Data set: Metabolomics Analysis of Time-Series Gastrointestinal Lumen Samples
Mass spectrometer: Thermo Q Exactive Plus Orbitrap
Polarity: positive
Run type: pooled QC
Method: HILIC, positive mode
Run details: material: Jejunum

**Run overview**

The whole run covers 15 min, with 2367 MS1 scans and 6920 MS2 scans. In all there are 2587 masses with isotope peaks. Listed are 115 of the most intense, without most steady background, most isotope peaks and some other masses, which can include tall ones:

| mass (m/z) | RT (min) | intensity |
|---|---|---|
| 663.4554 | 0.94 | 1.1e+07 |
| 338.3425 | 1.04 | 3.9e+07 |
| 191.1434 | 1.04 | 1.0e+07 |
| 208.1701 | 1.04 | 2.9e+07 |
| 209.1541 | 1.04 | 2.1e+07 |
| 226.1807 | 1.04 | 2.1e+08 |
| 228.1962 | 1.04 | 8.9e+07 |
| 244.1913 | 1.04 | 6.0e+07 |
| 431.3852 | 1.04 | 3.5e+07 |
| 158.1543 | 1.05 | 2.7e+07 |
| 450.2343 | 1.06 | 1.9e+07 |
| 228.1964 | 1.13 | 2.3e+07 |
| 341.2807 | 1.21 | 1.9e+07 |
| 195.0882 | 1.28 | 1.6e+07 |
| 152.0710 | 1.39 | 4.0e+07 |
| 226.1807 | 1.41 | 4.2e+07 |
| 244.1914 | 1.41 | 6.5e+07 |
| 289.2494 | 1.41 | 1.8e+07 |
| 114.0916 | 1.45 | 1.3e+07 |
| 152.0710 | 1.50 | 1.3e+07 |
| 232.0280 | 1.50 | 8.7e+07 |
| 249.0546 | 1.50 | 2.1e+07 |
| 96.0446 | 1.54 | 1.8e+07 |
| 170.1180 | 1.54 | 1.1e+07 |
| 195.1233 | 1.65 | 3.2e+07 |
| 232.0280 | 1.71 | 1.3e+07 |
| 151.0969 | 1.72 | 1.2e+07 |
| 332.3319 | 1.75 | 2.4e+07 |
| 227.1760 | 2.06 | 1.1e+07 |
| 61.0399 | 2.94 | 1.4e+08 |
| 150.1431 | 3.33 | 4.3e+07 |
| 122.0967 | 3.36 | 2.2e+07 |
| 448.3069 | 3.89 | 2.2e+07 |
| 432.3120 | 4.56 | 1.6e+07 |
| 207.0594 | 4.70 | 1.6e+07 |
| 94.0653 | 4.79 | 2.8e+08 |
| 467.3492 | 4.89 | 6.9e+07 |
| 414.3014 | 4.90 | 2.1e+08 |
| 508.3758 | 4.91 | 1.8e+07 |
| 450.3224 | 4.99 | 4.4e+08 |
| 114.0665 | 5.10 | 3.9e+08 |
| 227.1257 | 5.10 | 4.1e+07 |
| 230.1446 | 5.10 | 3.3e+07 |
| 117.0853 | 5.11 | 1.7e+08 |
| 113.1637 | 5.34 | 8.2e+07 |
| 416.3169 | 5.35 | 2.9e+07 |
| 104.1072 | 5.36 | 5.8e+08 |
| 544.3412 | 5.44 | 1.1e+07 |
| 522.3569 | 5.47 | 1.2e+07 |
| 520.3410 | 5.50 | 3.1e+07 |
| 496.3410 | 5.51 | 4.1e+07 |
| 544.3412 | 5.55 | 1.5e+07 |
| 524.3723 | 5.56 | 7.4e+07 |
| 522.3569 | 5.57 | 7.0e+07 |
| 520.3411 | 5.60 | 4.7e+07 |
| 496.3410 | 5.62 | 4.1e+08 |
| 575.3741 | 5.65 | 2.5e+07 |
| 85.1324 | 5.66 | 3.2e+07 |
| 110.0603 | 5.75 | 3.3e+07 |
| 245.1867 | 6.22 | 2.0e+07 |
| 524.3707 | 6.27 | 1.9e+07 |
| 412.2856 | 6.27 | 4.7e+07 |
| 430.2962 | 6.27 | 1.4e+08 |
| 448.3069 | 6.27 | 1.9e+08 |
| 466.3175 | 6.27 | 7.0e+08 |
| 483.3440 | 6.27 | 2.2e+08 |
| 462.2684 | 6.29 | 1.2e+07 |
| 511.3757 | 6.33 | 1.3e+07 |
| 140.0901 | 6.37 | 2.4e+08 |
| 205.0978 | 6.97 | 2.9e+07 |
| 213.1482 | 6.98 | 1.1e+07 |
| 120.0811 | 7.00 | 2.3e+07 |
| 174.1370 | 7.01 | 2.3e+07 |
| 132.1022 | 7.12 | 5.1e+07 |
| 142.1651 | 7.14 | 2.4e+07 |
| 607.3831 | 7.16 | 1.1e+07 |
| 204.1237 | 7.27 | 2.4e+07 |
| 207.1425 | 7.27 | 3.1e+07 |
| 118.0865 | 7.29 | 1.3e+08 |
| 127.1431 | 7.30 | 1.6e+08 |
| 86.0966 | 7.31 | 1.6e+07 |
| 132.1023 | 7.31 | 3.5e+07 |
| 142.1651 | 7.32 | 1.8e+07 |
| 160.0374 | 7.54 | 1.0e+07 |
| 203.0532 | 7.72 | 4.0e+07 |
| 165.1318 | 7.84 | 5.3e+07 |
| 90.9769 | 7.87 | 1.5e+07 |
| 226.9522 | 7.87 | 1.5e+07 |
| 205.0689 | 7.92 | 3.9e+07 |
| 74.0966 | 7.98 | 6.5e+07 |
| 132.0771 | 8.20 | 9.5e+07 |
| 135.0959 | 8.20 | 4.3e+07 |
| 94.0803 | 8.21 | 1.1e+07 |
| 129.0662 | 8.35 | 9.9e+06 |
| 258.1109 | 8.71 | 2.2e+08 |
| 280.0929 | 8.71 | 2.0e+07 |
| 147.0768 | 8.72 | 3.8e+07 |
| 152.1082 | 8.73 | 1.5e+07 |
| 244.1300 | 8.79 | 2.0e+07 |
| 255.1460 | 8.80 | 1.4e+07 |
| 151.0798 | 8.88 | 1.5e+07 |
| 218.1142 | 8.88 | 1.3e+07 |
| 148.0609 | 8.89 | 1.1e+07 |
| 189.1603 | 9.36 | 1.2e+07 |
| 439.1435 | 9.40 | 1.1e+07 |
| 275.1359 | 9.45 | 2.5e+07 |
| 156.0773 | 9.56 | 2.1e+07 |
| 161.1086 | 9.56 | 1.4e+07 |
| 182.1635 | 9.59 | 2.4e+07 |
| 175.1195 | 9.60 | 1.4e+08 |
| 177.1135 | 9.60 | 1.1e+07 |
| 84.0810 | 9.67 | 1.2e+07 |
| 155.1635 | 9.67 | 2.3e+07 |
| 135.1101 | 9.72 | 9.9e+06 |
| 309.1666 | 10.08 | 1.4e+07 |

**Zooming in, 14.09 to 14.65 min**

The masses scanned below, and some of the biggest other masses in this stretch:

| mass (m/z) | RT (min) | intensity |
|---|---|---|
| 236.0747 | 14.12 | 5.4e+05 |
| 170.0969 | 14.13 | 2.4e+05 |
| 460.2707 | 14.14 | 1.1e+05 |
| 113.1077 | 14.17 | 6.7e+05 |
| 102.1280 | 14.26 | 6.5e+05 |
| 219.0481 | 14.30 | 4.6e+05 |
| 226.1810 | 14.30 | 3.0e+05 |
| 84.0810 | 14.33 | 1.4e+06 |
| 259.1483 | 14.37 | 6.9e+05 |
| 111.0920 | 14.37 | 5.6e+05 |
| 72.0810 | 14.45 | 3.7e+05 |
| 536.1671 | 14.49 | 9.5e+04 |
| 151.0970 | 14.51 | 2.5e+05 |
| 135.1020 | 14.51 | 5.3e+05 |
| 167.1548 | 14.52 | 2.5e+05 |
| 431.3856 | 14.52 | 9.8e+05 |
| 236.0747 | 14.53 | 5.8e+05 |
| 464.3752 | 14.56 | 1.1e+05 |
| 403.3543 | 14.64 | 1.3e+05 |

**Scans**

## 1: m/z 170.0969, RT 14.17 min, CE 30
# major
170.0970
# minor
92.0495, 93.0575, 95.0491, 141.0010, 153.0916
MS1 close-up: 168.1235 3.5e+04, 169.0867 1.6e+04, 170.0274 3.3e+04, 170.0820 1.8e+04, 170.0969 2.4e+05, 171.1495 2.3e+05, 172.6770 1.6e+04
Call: The ion is C12H12N+.
Peak formulas, by exact mass:
  92.0495 C6H6N+
  93.0575 C6H7N+•
  170.0970 C12H12N+ precursor

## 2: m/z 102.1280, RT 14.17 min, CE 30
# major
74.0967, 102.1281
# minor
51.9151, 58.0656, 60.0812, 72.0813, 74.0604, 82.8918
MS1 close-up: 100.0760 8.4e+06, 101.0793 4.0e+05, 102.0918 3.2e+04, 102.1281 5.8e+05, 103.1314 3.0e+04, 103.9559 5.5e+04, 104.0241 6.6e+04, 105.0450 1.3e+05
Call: The ion is C6H16N+. Class: Organonitrogen compounds.
Peak formulas, by exact mass:
  58.0656 C3H8N+
  60.0812 C3H10N+
  72.0813 C4H10N+
  74.0967 C4H12N+
  102.1281 C6H16N+ precursor

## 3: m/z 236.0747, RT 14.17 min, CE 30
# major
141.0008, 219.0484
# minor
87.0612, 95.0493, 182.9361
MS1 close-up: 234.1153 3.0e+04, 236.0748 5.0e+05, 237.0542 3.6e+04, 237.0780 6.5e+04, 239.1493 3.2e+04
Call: C12H10O2S, seen as [M+NH4]+; assigned to Diphenylsulfone, O=S(=O)(c1ccccc1)c1ccccc1. Class: Benzene and substituted derivatives.
Candidates for C12H10O2S [M+NH4]+, with the chance of each:
  0.95 Diphenylsulfone, O=S(=O)(c1ccccc1)c1ccccc1
  0.05 not listed
Peak formulas, by exact mass:
  95.0493 C6H7O+
  141.0008 C6H5O2S+
  219.0484 C12H11O2S+

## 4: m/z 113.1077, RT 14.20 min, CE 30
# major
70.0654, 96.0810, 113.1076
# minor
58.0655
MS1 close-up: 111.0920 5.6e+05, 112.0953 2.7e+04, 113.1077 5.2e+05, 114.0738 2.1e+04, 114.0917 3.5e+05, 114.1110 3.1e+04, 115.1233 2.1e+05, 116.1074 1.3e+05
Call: Likely formula C6H12N2 ([M+H]+, ion C6H13N2+).
Peak formulas, by exact mass:
  58.0655 C3H8N+
  70.0654 C4H8N+
  96.0810 C6H10N+
  113.1076 C6H13N2+ precursor

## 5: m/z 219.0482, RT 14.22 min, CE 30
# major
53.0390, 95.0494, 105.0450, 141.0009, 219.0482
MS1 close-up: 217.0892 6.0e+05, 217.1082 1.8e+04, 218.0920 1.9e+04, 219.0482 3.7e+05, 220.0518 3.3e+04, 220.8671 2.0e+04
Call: The ion is C12H11O2S+. Class: Benzene and substituted derivatives.
Peak formulas, by exact mass:
  53.0390 C4H5+
  95.0494 C6H7O+
  141.0009 C6H5O2S+
  219.0482 C12H11O2S+ precursor

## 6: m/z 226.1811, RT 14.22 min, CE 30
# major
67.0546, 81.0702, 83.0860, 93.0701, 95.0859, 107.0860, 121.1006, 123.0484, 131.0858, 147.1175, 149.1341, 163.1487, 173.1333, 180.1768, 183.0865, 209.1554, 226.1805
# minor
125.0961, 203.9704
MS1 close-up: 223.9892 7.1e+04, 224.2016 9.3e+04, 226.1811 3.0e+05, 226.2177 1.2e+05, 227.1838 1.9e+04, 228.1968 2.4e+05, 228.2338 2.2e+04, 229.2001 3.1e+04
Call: The ion is C13H24NO2+.
Peak formulas, by exact mass:
  67.0546 C5H7+
  81.0702 C6H9+
  83.0860 C6H11+
  93.0701 C7H9+
  95.0859 C7H11+
  107.0860 C8H11+
  121.1006 C9H13+
  125.0961 C8H13O+
  131.0858 C10H11+
  147.1175 C11H15+
  163.1487 C12H19+
  173.1333 C13H17+
  226.1805 C13H24NO2+ precursor

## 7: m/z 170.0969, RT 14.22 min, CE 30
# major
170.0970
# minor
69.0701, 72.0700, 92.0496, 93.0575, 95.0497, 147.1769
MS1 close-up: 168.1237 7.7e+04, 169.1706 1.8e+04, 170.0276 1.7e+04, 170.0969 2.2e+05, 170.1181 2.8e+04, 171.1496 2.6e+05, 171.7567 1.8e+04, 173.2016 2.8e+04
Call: The ion is C12H12N+. Class: Benzene and substituted derivatives.
Peak formulas, by exact mass:
  92.0496 C6H6N+
  93.0575 C6H7N+•
  170.0970 C12H12N+ precursor

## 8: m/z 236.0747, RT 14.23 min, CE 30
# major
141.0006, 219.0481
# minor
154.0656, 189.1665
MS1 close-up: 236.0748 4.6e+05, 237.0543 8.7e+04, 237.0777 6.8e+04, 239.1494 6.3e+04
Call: The ion is C12H14NO2S+.
Peak formulas, by exact mass:
  141.0006 C6H5O2S+
  154.0656 C11H8N+
  219.0481 C12H11O2S+

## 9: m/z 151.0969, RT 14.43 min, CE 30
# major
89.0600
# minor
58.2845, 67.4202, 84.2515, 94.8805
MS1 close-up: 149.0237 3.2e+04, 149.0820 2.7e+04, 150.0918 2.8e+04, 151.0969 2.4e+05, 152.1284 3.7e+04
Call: Likely formula C6H14O4 ([M+H]+, ion C6H15O4+). This scan alone may not settle the call.
Candidates for C6H14O4 [M+H]+, with the chance of each:
  0.37 Triethylene glycol, OCCOCCOCCO
  0.63 not listed
Peak formulas, by exact mass:
  89.0600 C4H9O2+

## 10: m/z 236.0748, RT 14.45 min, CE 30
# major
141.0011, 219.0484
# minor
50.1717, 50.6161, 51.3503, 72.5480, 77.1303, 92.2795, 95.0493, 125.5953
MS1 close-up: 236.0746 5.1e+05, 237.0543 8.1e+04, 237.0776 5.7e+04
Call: C12H10O2S, seen as [M+NH4]+; assigned to Diphenylsulfone, O=S(=O)(c1ccccc1)c1ccccc1. Class: Benzene and substituted derivatives.
Candidates for C12H10O2S [M+NH4]+, with the chance of each:
  0.95 Diphenylsulfone, O=S(=O)(c1ccccc1)c1ccccc1
  0.05 not listed
Peak formulas, by exact mass:
  95.0493 C6H7O+
  141.0011 C6H5O2S+
  219.0484 C12H11O2S+

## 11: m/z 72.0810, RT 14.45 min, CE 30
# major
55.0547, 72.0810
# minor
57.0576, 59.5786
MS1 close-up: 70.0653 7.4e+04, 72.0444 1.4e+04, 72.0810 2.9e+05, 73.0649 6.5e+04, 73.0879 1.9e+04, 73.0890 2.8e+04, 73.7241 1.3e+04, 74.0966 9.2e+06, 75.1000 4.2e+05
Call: The ion is C4H10N+.
Peak formulas, by exact mass:
  55.0547 C4H7+
  72.0810 C4H10N+ precursor

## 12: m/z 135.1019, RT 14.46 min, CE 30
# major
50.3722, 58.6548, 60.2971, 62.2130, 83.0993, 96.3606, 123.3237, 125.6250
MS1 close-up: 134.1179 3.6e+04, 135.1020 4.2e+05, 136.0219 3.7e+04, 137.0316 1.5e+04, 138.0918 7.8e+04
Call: Tentative composition C6H15O3+. This scan alone may not settle the call. Some main peaks are unassigned, so the spectrum may be mixed.

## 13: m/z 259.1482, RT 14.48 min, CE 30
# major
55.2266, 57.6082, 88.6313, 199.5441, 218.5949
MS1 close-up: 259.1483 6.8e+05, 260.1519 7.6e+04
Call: Reads as inorganic or metal-containing ion. This scan alone may not settle the call.

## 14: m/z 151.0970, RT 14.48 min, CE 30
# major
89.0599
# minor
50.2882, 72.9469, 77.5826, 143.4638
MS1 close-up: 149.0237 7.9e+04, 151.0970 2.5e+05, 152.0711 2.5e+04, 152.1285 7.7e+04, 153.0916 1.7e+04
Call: Likely formula C6H14O4 ([M+H]+, ion C6H15O4+). This scan alone may not settle the call.
Candidates for C6H14O4 [M+H]+, with the chance of each:
  0.19 Triethylene glycol, OCCOCCOCCO
  0.81 not listed
Peak formulas, by exact mass:
  89.0599 C4H9O2+

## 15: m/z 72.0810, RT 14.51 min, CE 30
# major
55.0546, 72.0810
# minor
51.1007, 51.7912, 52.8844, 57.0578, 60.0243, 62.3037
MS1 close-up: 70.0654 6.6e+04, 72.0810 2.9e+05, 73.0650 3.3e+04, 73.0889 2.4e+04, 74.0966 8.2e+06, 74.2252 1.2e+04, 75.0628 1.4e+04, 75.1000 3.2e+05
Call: The ion is C4H10N+.
Peak formulas, by exact mass:
  55.0546 C4H7+
  72.0810 C4H10N+ precursor

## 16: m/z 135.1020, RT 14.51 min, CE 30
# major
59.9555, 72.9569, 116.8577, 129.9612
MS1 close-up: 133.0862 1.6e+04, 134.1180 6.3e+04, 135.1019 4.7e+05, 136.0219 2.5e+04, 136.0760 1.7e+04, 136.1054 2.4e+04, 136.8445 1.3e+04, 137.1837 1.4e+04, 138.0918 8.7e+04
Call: Tentative composition C6H15O3+. Some main peaks are unassigned, so the spectrum may be mixed.

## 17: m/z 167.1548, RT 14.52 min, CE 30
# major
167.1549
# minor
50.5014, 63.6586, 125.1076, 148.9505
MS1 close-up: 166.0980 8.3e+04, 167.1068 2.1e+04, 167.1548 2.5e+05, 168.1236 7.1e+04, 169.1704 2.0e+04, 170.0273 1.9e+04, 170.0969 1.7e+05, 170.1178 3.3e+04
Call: The ion is C10H19N2+. This scan alone may not settle the call.

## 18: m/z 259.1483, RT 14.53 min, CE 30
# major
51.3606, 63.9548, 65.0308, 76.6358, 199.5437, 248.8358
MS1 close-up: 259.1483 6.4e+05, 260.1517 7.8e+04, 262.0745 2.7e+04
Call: Reads as inorganic or metal-containing ion. This scan alone may not settle the call.

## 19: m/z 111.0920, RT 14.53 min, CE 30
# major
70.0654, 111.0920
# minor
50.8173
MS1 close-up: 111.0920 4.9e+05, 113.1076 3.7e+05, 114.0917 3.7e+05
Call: The ion is C6H11N2+. This scan alone may not settle the call.
Peak formulas, by exact mass:
  70.0654 C4H8N+
  111.0920 C6H11N2+ precursor

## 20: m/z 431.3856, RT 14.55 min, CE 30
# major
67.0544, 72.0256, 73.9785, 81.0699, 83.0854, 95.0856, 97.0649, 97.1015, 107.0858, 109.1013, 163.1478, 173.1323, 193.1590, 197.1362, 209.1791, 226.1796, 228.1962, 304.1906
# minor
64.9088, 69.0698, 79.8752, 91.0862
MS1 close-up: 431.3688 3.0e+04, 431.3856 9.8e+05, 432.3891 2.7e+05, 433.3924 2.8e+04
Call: By mass alone: 109.1013 C8H13+, 107.0858 C8H11+, 97.1015 C7H13+, 97.0649 C6H9O+, 95.0856 C7H11+, 83.0854 C6H11+, 81.0699 C6H9+, 69.0698 C5H9+, 67.0544 C5H7+.

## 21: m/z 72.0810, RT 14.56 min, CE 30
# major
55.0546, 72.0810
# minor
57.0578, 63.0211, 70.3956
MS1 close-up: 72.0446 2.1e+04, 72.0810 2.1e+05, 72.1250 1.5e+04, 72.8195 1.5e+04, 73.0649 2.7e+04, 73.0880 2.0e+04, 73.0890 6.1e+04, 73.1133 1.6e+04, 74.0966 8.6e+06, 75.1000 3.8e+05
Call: The ion is C4H10N+.
Peak formulas, by exact mass:
  55.0546 C4H7+
  72.0810 C4H10N+ precursor

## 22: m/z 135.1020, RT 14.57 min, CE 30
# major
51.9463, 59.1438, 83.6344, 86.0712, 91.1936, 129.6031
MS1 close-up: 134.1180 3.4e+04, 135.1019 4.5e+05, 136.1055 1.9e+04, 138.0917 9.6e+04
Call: The ion is C6H15O3+. This scan alone may not settle the call. Some main peaks are unassigned, so the spectrum may be mixed.

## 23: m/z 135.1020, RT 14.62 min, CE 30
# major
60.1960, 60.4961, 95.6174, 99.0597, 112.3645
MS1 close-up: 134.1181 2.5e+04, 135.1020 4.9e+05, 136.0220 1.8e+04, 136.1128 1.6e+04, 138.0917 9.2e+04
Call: Tentative composition C6H15O3+. This scan alone may not settle the call. Some main peaks are unassigned, so the spectrum may be mixed.

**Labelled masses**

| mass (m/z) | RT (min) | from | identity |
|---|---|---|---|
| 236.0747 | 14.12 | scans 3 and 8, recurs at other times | Diphenylsulfone, C12H10O2S [M+NH4]+, usually a lab contaminant (perhaps background, or a peak's tail) |
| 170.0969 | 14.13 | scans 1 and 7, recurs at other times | C12H12N+ (perhaps background, or a peak's tail) |
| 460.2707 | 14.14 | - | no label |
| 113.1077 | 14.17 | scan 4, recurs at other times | probably C6H12N2 [M+H]+ (perhaps background, or a peak's tail) |
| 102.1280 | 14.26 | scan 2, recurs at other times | C6H16N+ (perhaps background, or a peak's tail) |
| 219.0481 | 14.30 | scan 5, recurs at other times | C12H11O2S+ (perhaps background, or a peak's tail) |
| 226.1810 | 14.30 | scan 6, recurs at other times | C13H24NO2+ (perhaps background, or a peak's tail) |
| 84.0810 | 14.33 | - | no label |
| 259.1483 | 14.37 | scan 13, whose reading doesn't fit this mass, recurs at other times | no label (perhaps background, or a peak's tail) |
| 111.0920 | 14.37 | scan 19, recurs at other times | probably C6H11N2+ (perhaps background, or a peak's tail) |
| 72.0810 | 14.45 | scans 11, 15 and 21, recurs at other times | C4H10N+ (perhaps background, or a peak's tail) |
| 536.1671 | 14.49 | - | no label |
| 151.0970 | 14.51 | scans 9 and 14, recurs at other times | probably C6H14O4 [M+H]+ (perhaps background, or a peak's tail) |
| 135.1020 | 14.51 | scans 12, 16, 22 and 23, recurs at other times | tentatively C6H15O3+ (the spectrum may be mixed) (perhaps background, or a peak's tail) |
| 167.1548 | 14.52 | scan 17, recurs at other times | probably C10H19N2+ (perhaps background, or a peak's tail) |
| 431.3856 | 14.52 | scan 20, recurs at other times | no label (perhaps background, or a peak's tail) |
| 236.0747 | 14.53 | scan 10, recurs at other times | Diphenylsulfone, C12H10O2S [M+NH4]+, usually a lab contaminant (perhaps background, or a peak's tail) |
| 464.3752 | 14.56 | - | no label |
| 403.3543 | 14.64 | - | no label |